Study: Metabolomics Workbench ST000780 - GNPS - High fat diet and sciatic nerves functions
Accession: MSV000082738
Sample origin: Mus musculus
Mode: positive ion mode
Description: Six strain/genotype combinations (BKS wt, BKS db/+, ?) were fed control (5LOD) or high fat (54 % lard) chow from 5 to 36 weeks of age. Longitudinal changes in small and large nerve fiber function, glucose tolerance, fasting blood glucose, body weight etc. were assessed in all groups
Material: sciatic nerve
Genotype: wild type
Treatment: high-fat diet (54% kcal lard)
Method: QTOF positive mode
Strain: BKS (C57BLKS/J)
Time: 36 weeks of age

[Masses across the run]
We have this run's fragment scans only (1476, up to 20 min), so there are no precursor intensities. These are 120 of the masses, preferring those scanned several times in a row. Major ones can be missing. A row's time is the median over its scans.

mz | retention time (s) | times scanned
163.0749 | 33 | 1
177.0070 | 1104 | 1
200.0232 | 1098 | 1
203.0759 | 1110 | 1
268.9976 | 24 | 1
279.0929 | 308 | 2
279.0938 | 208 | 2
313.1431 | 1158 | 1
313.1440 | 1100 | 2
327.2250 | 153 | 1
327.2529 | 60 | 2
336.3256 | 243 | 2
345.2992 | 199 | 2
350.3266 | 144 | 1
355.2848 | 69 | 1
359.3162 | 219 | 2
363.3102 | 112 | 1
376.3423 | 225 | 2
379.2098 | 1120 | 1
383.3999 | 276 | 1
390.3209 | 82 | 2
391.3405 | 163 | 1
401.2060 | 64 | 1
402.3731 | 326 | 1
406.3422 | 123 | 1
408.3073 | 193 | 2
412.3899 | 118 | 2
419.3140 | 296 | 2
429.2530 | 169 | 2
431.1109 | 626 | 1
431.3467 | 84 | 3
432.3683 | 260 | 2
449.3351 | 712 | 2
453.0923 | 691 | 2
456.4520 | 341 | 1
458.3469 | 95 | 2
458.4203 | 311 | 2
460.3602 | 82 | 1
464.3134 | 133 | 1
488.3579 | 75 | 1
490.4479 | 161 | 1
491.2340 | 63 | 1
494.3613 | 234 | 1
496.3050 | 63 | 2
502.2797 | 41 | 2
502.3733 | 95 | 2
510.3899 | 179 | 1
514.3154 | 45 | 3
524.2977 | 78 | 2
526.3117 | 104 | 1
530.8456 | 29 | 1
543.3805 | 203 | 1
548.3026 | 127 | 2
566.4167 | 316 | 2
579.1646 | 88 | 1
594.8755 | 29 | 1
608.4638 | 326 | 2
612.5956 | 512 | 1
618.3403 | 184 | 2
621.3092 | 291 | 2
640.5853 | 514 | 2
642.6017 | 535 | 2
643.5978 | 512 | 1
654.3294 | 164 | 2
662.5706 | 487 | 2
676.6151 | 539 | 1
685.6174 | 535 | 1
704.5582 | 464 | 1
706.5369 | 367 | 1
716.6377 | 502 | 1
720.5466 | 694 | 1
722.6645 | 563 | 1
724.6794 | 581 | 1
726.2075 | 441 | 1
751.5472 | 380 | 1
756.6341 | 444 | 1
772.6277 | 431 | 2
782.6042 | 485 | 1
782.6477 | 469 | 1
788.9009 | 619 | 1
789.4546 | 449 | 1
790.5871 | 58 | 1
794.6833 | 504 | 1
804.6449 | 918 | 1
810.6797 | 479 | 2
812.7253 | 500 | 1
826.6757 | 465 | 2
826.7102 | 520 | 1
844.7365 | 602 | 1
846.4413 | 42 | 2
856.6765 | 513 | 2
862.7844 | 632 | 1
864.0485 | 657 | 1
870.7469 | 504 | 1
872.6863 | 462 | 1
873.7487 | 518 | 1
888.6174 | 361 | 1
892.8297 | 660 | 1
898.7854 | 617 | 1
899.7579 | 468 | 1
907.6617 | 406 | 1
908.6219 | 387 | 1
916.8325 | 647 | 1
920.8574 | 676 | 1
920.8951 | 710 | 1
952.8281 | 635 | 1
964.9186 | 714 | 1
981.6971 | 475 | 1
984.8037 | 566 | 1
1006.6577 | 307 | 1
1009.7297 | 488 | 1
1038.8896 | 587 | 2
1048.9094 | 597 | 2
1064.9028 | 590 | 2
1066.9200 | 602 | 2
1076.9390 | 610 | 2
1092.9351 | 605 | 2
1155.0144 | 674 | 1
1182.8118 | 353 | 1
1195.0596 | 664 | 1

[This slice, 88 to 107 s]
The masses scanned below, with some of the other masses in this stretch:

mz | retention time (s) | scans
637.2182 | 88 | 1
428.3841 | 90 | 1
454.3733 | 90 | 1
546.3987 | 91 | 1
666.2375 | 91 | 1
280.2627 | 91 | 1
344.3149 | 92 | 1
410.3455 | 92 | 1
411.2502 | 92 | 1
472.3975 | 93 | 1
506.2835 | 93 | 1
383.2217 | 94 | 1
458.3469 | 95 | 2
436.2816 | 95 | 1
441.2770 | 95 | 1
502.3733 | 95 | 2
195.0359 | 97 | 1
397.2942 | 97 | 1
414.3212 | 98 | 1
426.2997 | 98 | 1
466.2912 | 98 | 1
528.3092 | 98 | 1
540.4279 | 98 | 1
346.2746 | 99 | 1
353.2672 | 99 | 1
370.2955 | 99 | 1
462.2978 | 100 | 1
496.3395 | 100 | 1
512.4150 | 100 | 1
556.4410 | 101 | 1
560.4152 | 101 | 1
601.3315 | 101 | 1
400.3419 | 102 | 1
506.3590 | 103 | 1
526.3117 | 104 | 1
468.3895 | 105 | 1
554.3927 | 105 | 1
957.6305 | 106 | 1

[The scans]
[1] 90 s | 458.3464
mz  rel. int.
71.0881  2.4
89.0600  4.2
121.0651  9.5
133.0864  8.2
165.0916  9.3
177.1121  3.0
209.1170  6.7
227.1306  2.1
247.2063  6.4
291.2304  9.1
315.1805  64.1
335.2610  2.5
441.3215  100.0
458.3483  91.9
C25H48NO6+; most likely C25H44O6 as [M+NH4]+. No structure assigned. Class: Benzene and substituted derivatives.
Candidates for C25H44O6 [M+NH4]+, with the chance of each:
  CCCCCCC(C)(C)c1ccc(OCCOCCOCCOCCOCCO)cc1 0.50
  CCCCCCCCCc1ccc(OCCOCCOCCOCCOCCO)cc1 0.06
  CCC(C)CCC(CC)c1ccc(OCCOCCOCCOCCOCCO)cc1 0.04
  CCCCCC(C)(CC)c1ccc(OCCOCCOCCOCCOCCO)cc1 0.04
  not listed 0.36
Annotated peaks:
  121.0651 C8H9O+
  165.0916 C10H13O2+
  209.1170 C12H17O3+
  247.2063 C17H27O+
  315.1805 C16H27O6+
  441.3215 C25H45O6+ (loss of NH3)
  458.3483 C25H48NO6+ (precursor)

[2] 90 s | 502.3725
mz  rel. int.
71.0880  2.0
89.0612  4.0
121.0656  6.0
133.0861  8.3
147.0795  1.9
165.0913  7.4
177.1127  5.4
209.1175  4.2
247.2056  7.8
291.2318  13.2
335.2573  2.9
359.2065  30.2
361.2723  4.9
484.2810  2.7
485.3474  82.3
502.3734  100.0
C27H52NO7+; most likely C27H48O7 as [M+NH4]+. No structure assigned. Class: Benzene and substituted derivatives.
Candidates for C27H48O7 [M+NH4]+, with the chance of each:
  CCCCCCC(C)(C)c1ccc(OCCOCCOCCOCCOCCOCCO)cc1 0.13
  CCCCCCCCCc1ccc(OCCOCCOCCOCCOCCOCCO)cc1 0.12
  not listed 0.75
Annotated peaks:
  121.0656 C8H9O+
  165.0913 C10H13O2+
  209.1175 C12H17O3+
  247.2056 C17H27O+
  359.2065 C18H31O7+
  485.3474 C27H49O7+ (loss of NH3)
  502.3734 C27H52NO7+ (precursor)

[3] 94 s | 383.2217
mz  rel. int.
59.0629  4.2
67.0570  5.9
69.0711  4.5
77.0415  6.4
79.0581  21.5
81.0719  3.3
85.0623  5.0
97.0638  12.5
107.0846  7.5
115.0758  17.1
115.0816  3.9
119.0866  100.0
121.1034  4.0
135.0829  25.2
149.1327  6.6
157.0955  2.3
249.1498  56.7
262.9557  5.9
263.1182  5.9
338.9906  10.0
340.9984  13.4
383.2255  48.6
Tentative composition C24H31O4+. This scan alone may not settle the call.
Annotated peaks:
  69.0711 C5H9+
  97.0638 C6H9O+
  107.0846 C8H11+
  115.0758 C6H11O2+
  119.0866 C9H11+
  149.1327 C11H17+
  249.1498 C15H21O3+
  383.2255 C24H31O4+ (precursor)

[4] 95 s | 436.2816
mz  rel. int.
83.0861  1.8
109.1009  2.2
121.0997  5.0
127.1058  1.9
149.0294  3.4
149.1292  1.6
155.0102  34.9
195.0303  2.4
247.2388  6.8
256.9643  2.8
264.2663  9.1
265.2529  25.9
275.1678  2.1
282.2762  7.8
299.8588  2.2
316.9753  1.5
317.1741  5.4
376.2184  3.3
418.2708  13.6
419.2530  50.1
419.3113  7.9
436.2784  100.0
Losses from the precursor: H2O to 418.2708. Candidate ion formulas, none certain: C23H38N3O5+, score 0.36. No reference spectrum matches.

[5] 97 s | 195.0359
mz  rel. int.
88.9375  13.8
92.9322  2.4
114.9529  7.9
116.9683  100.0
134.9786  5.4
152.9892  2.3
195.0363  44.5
Reads as inorganic or metal-containing ion.

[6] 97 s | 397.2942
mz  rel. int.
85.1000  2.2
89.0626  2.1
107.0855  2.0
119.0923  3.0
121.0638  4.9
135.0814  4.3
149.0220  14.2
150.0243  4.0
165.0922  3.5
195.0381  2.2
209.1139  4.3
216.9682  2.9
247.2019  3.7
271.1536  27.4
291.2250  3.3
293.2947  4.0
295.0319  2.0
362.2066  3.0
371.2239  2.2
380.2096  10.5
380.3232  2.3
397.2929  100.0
The ion is C23H41O5+. This ion alone may not settle the call.

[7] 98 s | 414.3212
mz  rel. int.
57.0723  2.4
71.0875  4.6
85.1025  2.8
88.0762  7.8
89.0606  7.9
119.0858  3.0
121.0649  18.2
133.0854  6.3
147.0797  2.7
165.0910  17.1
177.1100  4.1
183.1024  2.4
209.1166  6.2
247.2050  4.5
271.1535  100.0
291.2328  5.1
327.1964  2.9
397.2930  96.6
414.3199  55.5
The ion is C23H44NO5+.
Annotated peaks:
  121.0649 C8H9O+
  165.0910 C10H13O2+
  209.1166 C12H17O3+
  271.1535 C14H23O5+
  397.2930 C23H41O5+ (loss of NH3)
  414.3199 C23H44NO5+ (precursor)

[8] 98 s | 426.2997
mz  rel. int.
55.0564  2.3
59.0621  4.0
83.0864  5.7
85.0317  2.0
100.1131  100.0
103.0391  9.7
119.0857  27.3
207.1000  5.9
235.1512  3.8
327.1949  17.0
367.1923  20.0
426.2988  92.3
Tentative composition C27H40NO3+.
Annotated peaks:
  83.0864 C6H11+
  100.1131 C6H14N+
  103.0391 C4H7O3+
  119.0857 C9H11+
  327.1949 C21H27O3+ (loss of C6H13N)
  426.2988 C27H40NO3+ (precursor)

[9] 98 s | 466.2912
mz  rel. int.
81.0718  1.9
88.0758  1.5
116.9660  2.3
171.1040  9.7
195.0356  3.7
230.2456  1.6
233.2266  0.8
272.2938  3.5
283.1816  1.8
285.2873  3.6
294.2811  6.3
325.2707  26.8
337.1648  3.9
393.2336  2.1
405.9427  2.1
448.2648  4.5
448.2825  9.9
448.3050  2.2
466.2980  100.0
The ion is C22H45NO7P+. Class: Glycerophospholipids.
Annotated peaks:
  88.0758 C4H10NO+
  171.1040 C12H13N+•
  272.2938 C17H38NO+
  294.2811 C19H36NO+
  448.2825 C22H43NO6P+ (loss of H2O)
  466.2980 C22H45NO7P+ (precursor)

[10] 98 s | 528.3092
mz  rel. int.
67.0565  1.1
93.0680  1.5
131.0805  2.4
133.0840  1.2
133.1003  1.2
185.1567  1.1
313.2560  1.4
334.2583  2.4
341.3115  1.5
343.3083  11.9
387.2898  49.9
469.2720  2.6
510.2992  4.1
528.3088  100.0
lysophosphatidylethanolamine; LPE 22:5; C27H46NO7P; [M+H]+.
Annotated peaks:
  387.2898 C25H39O3+
  469.2720 C25H42O6P+ (loss of C2H5NO)
  510.2992 C27H45NO6P+ (loss of H2O)
  528.3088 C27H47NO7P+ (precursor)

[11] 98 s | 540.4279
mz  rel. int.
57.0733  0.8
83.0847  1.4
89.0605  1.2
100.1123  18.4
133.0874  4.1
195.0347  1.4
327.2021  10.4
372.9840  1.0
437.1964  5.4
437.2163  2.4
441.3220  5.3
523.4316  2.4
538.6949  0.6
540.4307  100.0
Small ions: 100.1123 C6H14N+, 89.0605 C4H9O2+, 83.0847 C6H11+. Formula: undetermined. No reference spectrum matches.

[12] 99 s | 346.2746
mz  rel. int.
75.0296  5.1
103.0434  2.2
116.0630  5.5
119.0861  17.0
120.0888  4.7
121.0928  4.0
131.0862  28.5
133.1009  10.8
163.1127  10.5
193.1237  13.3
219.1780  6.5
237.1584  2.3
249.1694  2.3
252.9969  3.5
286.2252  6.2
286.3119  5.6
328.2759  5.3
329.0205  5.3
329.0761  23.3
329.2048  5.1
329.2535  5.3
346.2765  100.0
Tentative composition C22H36NO2+.
Annotated peaks:
  116.0630 C9H8+•
  119.0861 C9H11+
  131.0862 C10H11+
  133.1009 C10H13+
  163.1127 C11H15O+
  193.1237 C12H17O2+
  346.2765 C22H36NO2+ (precursor)

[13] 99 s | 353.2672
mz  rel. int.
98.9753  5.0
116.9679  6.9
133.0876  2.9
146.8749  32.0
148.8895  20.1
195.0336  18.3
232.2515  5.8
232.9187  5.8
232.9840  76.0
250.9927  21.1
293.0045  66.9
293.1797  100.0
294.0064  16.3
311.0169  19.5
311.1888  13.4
The ion is C21H37O4+. This ion alone may not settle the call. Much of the strong signal is not assigned to this ion.

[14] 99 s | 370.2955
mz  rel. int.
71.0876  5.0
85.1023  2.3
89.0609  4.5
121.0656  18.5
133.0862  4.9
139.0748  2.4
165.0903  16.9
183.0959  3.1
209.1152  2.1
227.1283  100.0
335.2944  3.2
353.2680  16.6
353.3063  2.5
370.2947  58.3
C21H40NO4+; most likely C21H36O4 as [M+NH4]+. No structure assigned.
Candidates for C21H36O4 [M+NH4]+, with the chance of each:
  CCCCCCC(C)(C)c1ccc(OCCOCCOCCO)cc1 0.43
  2-[2-[2-(4-nonylphenoxy)ethoxy]ethoxy]ethanol, CCCCCCCCCc1ccc(OCCOCCOCCO)cc1 0.03
  not listed 0.54
Annotated peaks:
  121.0656 C8H9O+
  165.0903 C10H13O2+
  227.1283 C12H19O4+
  353.2680 C21H37O4+ (loss of NH3)
  370.2947 C21H40NO4+ (precursor)

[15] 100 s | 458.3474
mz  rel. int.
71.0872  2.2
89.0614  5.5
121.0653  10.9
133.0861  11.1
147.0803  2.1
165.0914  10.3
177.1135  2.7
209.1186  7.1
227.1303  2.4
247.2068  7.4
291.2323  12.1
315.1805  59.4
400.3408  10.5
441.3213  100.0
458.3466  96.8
C25H48NO6+; most likely C25H44O6 as [M+NH4]+. No structure assigned. Class: Benzene and substituted derivatives.
Candidates for C25H44O6 [M+NH4]+, with the chance of each:
  CCCCCCC(C)(C)c1ccc(OCCOCCOCCOCCOCCO)cc1 0.50
  CCCCCCCCCc1ccc(OCCOCCOCCOCCOCCO)cc1 0.06
  CCC(C)CCC(CC)c1ccc(OCCOCCOCCOCCOCCO)cc1 0.04
  CCCCCC(C)(CC)c1ccc(OCCOCCOCCOCCOCCO)cc1 0.04
  not listed 0.36
Annotated peaks:
  121.0653 C8H9O+
  165.0914 C10H13O2+
  209.1186 C12H17O3+
  247.2068 C17H27O+
  315.1805 C16H27O6+
  400.3408 C23H46NO4+ (loss of C2H2O2)
  441.3213 C25H45O6+ (loss of NH3)
  458.3466 C25H48NO6+ (precursor)

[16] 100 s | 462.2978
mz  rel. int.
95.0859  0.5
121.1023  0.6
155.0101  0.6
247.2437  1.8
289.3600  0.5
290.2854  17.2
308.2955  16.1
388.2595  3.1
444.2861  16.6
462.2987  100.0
Tentatively the lipid LPE O-18:3 (C23H44NO6P, [M+H]+). This ion alone may not settle the call.
Annotated peaks:
  247.2437 C18H31+
  290.2854 C20H36N+
  308.2955 C20H38NO+
  388.2595 C20H39NO4P+ (loss of C3H6O2)
  444.2861 C23H43NO5P+ (loss of H2O)
  462.2987 C23H45NO6P+ (precursor)

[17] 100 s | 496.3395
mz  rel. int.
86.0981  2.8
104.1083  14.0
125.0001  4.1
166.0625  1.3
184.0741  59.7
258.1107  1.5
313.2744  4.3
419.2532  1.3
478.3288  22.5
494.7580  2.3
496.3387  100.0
Lipid: LPC 16:0 (C24H50NO7P, [M+H]+). The spectrum gives chain length, not branching or attachment site.
Annotated peaks:
  104.1083 C5H14NO+
  125.0001 C2H6O4P+
  184.0741 C5H15NO4P+
  313.2744 C19H37O3+
  478.3288 C24H49NO6P+ (loss of H2O)
  496.3387 C24H51NO7P+ (precursor)

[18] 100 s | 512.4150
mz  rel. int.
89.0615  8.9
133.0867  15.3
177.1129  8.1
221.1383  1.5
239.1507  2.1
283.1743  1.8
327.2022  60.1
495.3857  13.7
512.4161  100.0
C26H58NO8+; most likely C26H54O8 as [M+NH4]+. No structure assigned. Class: Organooxygen compounds.
Candidates for C26H54O8 [M+NH4]+, with the chance of each:
  Dodecylheptaglycol, CCCCCCCCCCCCOCCOCCOCCOCCOCCOCCOCCO 0.18
  CCCCCCCCCCC(C)OCCOCCOCCOCCOCCOCCOCCO (in silico) 0.07
  CCCCCCCC(CCCC)OCCOCCOCCOCCOCCOCCOCCO 0.06
  not listed 0.69
Annotated peaks:
  133.0867 C6H13O3+
  177.1129 C8H17O4+
  327.2022 C14H31O8+
  512.4161 C26H58NO8+ (precursor)

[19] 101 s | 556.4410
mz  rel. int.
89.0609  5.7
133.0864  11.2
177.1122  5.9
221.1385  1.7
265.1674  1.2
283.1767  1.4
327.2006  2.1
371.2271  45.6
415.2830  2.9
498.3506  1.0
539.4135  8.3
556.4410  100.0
[M+NH4]+ of C28H58O9; probably Octaethylene glycol monododecyl ether, CCCCCCCCCCCCOCCOCCOCCOCCOCCOCCOCCOCCO or a near isomer. Class: Organooxygen compounds.
Annotated peaks:
  89.0609 C4H9O2+
  133.0864 C6H13O3+
  177.1122 C8H17O4+
  327.2006 C14H31O8+
  371.2271 C16H35O9+
  539.4135 C28H59O9+ (loss of NH3)
  556.4410 C28H62NO9+ (precursor)

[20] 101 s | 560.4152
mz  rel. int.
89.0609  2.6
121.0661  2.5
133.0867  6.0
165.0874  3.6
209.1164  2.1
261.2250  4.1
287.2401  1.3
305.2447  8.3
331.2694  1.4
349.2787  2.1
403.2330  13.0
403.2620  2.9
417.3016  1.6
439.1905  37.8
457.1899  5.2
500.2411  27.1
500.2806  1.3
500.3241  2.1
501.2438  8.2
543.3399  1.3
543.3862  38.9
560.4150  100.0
The ion is C30H58NO8+. This scan alone may not settle the call.

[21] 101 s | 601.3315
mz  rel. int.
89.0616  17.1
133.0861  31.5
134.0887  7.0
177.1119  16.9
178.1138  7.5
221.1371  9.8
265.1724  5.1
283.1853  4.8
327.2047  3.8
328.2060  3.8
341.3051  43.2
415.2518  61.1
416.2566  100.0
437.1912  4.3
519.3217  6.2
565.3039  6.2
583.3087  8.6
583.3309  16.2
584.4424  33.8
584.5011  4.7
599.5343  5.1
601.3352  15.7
Tentatively the lipid LPI 18:0 (C27H53O12P, [M+H]+).
Annotated peaks:
  133.0861 C6H13O3+
  177.1119 C8H17O4+
  221.1371 C10H21O5+
  341.3051 C21H41O3+
  601.3352 C27H54O12P+ (precursor)

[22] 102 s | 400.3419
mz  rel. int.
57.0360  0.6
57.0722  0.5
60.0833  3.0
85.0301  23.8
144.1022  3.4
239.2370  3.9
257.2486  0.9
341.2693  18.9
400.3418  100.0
The ion is C23H46NO4+.

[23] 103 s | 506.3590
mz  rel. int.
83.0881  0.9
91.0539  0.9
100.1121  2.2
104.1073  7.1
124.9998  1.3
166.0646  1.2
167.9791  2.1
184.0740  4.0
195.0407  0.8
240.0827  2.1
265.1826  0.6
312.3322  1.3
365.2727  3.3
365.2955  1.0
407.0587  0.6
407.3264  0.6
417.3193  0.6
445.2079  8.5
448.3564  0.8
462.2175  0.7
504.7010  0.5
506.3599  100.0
Tentative composition C26H53NO6P+. Class: Glycerophospholipids.
Annotated peaks:
  91.0539 C7H7+
  100.1121 C6H14N+
  104.1073 C5H14NO+
  124.9998 C2H6O4P+
  166.0646 C12H8N+
  184.0740 C5H15NO4P+
  195.0407 C6H12O5P+
  448.3564 C24H51NO4P+ (loss of C2H2O2)
  506.3599 C26H53NO6P+ (precursor)

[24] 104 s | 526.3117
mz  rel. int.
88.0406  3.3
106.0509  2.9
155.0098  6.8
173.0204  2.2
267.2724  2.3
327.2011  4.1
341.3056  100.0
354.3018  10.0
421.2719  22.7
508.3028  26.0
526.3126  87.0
[M+H]+ of C24H48NO9P. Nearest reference: LPS 18:0; the fit is partial. The spectrum gives chain length, not branching or attachment site. Class: lysophosphatidylserine.
Annotated peaks:
  106.0509 C3H8NO3+
  155.0098 C3H8O5P+
  173.0204 C3H10O6P+
  341.3056 C21H41O3+
  354.3018 C21H40NO3+
  421.2719 C21H42O6P+
  526.3126 C24H49NO9P+ (precursor)

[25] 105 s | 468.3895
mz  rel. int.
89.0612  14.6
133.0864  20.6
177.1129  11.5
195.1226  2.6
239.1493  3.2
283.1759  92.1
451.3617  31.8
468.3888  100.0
C24H54NO7+; most likely C24H50O7 as [M+NH4]+. No structure assigned. Class: Organooxygen compounds.
Candidates for C24H50O7 [M+NH4]+, with the chance of each:
  Hexaethylene glycol monododecyl ether, CCCCCCCCCCCCOCCOCCOCCOCCOCCOCCO 0.45
  CCCCCCCCCCC(C)OCCOCCOCCOCCOCCOCCO (in silico) 0.04
  CCCCCCCC(CCCC)OCCOCCOCCOCCOCCOCCO 0.03
  not listed 0.48
Annotated peaks:
  283.1759 C12H27O7+
  451.3617 C24H51O7+ (loss of NH3)
  468.3888 C24H54NO7+ (precursor)

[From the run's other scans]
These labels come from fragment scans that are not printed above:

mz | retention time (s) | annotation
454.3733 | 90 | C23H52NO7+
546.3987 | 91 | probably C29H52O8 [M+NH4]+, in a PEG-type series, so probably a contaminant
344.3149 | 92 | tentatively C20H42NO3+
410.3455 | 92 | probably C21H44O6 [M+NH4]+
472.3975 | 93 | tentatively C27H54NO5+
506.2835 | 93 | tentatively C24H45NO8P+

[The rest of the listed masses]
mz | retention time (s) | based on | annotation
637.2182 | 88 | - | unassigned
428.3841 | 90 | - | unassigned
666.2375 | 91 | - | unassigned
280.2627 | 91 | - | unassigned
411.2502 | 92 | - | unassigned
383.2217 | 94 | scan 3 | tentatively C24H31O4+
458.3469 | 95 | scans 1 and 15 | probably C25H44O6 [M+NH4]+, in a PEG-type series, so probably a contaminant
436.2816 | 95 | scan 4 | unassigned
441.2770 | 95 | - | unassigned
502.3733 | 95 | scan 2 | probably C27H48O7 [M+NH4]+, in a PEG-type series, so probably a contaminant
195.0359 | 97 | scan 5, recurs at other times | probably an inorganic or metal-containing ion (perhaps background, or a peak's tail)
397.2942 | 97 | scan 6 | probably C23H41O5+
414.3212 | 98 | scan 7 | C23H44NO5+, in a PEG-type series, so probably a contaminant
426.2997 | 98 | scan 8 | tentatively C27H40NO3+
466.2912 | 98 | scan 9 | C22H45NO7P+
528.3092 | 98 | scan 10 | LPE 22:5, C27H46NO7P [M+H]+
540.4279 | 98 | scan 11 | unassigned
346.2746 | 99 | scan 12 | tentatively C22H36NO2+
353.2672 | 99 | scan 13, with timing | probably [M+H]+ of the molecule that gives 370.2955 (C21H36O4), in a PEG-type series, so probably a contaminant
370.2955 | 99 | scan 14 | probably C21H36O4 [M+NH4]+, in a PEG-type series, so probably a contaminant
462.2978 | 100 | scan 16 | tentatively LPE O-18:3, C23H44NO6P [M+H]+
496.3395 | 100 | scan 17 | LPC 16:0, C24H50NO7P [M+H]+
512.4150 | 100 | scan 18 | probably C26H54O8 [M+NH4]+, in a PEG-type series, so probably a contaminant
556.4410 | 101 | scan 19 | likely Octaethylene glycol monododecyl ether or an isomer, C28H58O9 [M+NH4]+, usually a lab contaminant
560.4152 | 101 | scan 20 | probably C30H58NO8+
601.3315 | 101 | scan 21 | tentatively LPI 18:0, C27H53O12P [M+H]+
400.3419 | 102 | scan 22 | probably C23H46NO4+
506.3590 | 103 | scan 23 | tentatively C26H53NO6P+
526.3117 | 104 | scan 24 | tentatively LPS 18:0 or an isomer, C24H48NO9P [M+H]+
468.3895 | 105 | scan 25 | probably C24H50O7 [M+NH4]+, in a PEG-type series, so probably a contaminant
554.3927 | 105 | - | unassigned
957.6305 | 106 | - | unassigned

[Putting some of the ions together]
- At 99 s, 2 masses probably come from one molecule, C21H36O4, in a PEG-type series, so probably a contaminant: 370.2955 [M+NH4]+ and 353.2672 [M+H]+.